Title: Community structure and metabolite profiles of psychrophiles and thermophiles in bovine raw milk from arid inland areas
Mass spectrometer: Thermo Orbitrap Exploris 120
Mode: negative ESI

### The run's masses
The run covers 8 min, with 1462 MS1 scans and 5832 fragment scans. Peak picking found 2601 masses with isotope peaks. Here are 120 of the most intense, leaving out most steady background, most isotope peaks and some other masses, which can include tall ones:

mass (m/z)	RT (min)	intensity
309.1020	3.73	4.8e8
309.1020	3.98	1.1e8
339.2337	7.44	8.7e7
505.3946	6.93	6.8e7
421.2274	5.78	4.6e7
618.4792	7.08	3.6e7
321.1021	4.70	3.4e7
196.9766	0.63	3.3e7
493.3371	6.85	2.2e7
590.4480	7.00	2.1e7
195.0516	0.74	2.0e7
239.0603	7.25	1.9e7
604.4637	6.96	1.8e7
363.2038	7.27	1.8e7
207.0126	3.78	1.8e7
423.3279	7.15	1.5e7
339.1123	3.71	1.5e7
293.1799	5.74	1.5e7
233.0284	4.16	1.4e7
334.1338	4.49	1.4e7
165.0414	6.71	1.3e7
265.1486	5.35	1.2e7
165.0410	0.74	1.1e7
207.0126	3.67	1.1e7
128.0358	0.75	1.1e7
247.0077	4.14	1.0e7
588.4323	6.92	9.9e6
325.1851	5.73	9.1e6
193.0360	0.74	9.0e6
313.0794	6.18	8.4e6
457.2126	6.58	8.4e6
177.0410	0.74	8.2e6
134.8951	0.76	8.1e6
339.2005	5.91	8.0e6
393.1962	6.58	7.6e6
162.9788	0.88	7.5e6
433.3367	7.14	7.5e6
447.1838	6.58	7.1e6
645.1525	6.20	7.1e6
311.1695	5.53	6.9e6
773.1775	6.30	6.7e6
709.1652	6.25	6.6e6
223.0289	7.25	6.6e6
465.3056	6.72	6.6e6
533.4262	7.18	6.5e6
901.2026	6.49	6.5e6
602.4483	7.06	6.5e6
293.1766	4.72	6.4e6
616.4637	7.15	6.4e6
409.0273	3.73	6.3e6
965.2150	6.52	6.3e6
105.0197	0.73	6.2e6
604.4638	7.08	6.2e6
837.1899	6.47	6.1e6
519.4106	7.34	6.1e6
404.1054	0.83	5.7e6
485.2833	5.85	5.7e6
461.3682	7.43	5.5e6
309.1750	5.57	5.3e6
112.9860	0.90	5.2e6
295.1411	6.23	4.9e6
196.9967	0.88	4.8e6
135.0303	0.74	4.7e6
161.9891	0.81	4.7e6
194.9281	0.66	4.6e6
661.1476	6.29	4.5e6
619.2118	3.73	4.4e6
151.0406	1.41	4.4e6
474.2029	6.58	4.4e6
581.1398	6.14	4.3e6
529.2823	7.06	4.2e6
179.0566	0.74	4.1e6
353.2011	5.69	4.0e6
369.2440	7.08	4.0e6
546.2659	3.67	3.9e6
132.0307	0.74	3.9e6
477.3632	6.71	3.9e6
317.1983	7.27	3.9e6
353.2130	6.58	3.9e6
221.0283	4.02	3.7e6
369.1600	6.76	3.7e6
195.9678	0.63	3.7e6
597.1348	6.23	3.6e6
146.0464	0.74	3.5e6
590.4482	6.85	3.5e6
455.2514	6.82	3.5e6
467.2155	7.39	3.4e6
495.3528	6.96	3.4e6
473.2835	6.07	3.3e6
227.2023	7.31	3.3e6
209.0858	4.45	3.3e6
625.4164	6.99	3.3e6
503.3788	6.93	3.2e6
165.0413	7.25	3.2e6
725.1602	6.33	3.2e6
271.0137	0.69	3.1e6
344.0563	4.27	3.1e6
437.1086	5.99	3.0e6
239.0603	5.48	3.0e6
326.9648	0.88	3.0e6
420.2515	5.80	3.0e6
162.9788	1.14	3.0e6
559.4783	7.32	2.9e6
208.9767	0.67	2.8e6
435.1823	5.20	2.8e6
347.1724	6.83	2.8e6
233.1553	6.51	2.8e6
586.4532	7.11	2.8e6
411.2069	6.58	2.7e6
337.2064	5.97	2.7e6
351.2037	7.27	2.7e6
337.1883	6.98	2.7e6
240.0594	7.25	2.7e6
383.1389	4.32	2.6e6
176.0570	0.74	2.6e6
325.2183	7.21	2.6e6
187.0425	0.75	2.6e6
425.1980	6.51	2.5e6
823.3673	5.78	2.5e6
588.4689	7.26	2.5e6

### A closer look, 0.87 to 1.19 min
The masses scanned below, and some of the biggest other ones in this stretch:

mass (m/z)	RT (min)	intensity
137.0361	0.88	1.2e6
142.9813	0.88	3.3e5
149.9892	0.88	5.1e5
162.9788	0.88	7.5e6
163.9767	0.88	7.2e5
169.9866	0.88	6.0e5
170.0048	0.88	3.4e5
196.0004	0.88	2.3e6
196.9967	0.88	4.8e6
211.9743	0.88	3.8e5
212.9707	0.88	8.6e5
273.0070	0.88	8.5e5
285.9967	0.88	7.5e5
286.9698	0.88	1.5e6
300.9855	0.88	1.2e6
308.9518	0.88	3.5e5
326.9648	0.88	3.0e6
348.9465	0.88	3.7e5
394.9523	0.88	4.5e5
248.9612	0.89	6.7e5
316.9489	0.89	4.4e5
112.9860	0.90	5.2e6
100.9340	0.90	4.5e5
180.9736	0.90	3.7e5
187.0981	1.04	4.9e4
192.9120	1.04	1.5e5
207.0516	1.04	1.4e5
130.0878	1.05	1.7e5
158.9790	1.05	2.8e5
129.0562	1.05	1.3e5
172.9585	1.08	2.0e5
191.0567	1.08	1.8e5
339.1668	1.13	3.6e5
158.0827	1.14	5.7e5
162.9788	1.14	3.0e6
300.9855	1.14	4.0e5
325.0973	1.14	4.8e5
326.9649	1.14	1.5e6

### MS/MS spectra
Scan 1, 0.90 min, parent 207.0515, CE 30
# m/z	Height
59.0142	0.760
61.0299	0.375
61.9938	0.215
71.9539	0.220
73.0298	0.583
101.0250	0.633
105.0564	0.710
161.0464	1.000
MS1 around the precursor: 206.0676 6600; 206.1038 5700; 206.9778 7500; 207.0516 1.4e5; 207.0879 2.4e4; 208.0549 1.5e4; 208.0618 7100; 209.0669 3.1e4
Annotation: Composition C7H11O7-; not identified further. Class: Carboxylic acids and derivatives.
Peaks: 59.0142 C2H3O2-; 61.0299 C2H5O2-; 73.0298 C3H5O2-; 101.0250 C4H5O3-; 105.0564 C4H9O3-; 161.0464 C6H9O5- loss of CH2O2

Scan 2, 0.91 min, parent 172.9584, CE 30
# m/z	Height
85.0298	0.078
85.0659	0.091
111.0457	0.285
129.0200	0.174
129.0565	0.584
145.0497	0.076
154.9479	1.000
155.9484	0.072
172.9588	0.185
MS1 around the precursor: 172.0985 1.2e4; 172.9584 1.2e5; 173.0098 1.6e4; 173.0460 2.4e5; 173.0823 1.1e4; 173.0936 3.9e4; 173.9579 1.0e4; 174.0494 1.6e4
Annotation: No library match. No formula scored well. Mass differences fit H2O to 154.9479. The spectrum may be mixed.

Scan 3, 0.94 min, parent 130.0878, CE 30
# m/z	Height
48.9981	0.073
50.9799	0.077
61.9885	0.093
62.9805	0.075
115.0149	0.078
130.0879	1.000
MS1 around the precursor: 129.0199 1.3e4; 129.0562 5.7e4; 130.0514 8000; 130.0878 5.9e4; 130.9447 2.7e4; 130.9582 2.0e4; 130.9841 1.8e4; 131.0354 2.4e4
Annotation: Composition C6H12NO2-; not identified further.

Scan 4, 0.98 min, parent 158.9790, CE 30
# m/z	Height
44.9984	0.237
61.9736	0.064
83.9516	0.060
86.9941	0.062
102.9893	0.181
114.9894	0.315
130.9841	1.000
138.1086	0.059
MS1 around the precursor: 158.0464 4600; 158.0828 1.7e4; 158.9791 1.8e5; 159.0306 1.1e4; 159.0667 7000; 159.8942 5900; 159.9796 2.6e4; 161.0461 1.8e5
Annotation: Reads as magnesium adduct ion (MgC3H3O6-).

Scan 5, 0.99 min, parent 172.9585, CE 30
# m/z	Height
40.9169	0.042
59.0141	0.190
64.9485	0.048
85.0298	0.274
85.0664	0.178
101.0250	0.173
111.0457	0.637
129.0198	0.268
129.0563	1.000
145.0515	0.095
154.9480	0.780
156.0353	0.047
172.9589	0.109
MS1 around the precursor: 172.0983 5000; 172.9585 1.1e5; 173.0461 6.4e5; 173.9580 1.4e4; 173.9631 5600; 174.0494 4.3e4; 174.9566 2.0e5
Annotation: Composition C2H5O5S2-; not identified further. Another ion of the same compound would help confirm this. Much of the strong signal is not assigned to this ion. The spectrum may be mixed.

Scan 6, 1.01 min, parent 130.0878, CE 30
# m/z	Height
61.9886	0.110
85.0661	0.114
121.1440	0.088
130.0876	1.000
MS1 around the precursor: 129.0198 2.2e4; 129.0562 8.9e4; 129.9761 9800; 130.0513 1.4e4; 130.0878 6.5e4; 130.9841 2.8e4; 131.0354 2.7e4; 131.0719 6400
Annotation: Composition C6H12NO2-; not identified further.

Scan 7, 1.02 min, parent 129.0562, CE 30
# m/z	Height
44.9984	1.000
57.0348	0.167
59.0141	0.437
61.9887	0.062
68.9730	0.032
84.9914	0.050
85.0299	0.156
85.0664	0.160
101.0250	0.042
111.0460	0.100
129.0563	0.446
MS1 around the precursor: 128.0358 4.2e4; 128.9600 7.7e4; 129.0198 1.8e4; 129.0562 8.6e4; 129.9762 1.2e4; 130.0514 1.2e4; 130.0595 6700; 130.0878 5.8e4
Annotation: Composition C6H9O3-; not identified further.
Peaks: 44.9984 CHO2- loss of C5H8O; 57.0348 C3H5O- loss of C3H4O2; 59.0141 C2H3O2- loss of C4H6O; 85.0299 C4H5O2- loss of C2H4O; 85.0664 C5H9O- loss of CO2; 101.0250 C4H5O3- loss of C2H4; 111.0460 C6H7O2- loss of H2O; 129.0563 C6H9O3- (precursor)

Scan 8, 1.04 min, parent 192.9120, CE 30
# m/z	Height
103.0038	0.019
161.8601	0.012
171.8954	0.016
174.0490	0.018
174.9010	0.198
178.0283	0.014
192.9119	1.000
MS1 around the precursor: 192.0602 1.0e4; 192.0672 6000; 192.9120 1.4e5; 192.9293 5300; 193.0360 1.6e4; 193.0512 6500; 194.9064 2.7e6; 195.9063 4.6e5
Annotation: Likely inorganic or metal-containing ion. This scan alone may not settle the call.

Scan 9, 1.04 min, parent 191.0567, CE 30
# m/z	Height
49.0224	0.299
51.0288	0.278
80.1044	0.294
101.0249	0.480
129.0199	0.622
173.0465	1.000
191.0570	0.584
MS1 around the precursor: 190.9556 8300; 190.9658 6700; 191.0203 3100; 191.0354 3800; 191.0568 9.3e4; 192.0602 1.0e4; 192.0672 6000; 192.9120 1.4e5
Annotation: Composition C7H11O6-; not identified further.
Peaks: 101.0249 C4H5O3- loss of C3H6O3; 129.0199 C5H5O4- loss of C2H6O2; 173.0465 C7H9O5- loss of H2O; 191.0570 C7H11O6- (precursor)

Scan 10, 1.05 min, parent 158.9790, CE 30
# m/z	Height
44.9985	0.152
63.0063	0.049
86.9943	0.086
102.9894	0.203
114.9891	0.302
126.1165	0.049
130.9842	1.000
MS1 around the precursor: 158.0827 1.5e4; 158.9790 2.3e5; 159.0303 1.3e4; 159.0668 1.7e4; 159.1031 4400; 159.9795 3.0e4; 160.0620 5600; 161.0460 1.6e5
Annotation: Reads as magnesium adduct ion (MgC3H3O6-).

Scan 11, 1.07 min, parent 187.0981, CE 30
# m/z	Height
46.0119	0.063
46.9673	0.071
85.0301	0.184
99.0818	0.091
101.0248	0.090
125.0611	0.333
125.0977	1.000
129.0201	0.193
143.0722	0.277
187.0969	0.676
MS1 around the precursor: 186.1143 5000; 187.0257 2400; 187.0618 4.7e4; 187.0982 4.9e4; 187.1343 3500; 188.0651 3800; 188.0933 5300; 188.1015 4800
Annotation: Composition C9H15O4-; not identified further.
Peaks: 85.0301 C4H5O2-; 99.0818 C6H11O- loss of C3H4O3; 101.0248 C4H5O3- loss of C5H10O; 125.0611 C7H9O2- loss of C2H6O2; 125.0977 C8H13O- loss of CH2O3; 129.0201 C5H5O4- loss of C4H10; 143.0722 C7H11O3- loss of C2H4O; 187.0969 C9H15O4- (precursor)

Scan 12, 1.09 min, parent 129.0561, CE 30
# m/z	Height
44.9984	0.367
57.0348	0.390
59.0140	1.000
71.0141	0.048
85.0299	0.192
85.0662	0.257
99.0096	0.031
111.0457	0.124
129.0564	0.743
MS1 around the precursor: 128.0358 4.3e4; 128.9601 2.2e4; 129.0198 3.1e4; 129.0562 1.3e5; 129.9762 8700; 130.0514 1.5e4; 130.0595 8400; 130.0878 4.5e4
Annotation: Composition C6H9O3-; not identified further.
Peaks: 44.9984 CHO2- loss of C5H8O; 57.0348 C3H5O- loss of C3H4O2; 59.0140 C2H3O2- loss of C4H6O; 71.0141 C3H3O2- loss of C3H6O; 85.0299 C4H5O2- loss of C2H4O; 85.0662 C5H9O- loss of CO2; 111.0457 C6H7O2- loss of H2O; 129.0564 C6H9O3- (precursor)

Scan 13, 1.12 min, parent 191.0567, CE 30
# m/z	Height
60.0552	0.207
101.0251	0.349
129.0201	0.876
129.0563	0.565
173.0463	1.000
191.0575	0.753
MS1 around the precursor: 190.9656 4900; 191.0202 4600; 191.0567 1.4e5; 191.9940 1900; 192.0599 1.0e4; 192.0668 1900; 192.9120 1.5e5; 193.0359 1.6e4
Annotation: Composition C7H11O6-; not identified further.
Peaks: 101.0251 C4H5O3- loss of C3H6O3; 129.0201 C5H5O4- loss of C2H6O2; 129.0563 C6H9O3- loss of CH2O3; 173.0463 C7H9O5- loss of H2O; 191.0575 C7H11O6- (precursor)

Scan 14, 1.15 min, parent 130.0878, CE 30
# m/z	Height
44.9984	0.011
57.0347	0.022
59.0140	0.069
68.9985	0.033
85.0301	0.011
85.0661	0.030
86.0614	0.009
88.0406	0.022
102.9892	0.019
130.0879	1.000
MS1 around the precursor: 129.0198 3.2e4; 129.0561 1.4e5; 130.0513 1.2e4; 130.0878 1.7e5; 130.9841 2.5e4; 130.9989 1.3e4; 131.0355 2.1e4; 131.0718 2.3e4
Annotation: Composition C6H12NO2-; not identified further.
Peaks: 44.9984 CHO2- loss of C5H11N; 57.0347 C3H5O- loss of C3H7NO; 59.0140 C2H3O2- loss of C4H9N; 68.9985 C3HO2-; 85.0301 C4H5O2- loss of C2H7N; 85.0661 C5H9O- loss of CH3NO; 86.0614 C4H8NO- loss of C2H4O; 88.0406 C3H6NO2- loss of C3H6; 130.0879 C6H12NO2- (precursor)

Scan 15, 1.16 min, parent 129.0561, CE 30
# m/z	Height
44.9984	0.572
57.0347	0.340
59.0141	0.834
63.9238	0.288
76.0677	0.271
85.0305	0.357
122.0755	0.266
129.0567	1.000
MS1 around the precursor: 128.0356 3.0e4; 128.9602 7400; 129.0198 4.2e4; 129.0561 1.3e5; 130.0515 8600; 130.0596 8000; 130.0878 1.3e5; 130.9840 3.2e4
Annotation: Composition C6H9O3-; not identified further.
Peaks: 44.9984 CHO2- loss of C5H8O; 57.0347 C3H5O- loss of C3H4O2; 59.0141 C2H3O2- loss of C4H6O; 85.0305 C4H5O2- loss of C2H4O; 129.0567 C6H9O3- (precursor)

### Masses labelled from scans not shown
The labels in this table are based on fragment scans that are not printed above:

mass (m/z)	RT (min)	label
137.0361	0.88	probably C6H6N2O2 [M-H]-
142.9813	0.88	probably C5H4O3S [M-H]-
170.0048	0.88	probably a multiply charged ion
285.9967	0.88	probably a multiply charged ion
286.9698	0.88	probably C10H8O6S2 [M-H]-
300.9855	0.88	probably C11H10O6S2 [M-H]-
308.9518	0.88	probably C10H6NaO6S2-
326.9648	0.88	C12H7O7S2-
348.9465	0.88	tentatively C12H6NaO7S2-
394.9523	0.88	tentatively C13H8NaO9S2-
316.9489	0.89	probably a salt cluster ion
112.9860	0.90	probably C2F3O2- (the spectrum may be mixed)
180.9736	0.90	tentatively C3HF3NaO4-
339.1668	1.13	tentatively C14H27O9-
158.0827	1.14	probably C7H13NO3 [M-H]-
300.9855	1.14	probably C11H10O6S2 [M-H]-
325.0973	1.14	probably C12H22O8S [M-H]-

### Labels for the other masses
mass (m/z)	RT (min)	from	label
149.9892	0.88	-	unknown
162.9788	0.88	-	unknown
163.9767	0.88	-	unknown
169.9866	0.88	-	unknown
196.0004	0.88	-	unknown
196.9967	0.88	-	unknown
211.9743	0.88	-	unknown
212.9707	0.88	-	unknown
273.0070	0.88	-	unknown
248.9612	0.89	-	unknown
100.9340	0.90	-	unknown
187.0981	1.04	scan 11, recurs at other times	C9H15O4- (perhaps background, or a peak's tail)
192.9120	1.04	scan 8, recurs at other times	probably an inorganic or metal-containing ion (perhaps background, or a peak's tail)
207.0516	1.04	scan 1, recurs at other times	C7H11O7- (perhaps background, or a peak's tail)
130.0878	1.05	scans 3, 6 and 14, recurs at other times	probably C6H12NO2- (perhaps background, or a peak's tail)
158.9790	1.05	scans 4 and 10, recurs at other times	probably a magnesium adduct ion (perhaps background, or a peak's tail)
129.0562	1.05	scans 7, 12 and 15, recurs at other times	C6H9O3- (perhaps background, or a peak's tail)
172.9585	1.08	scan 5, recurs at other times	probably C2H5O5S2- (the spectrum may be mixed) (perhaps background, or a peak's tail)
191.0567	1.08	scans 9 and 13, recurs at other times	C7H11O6- (perhaps background, or a peak's tail)
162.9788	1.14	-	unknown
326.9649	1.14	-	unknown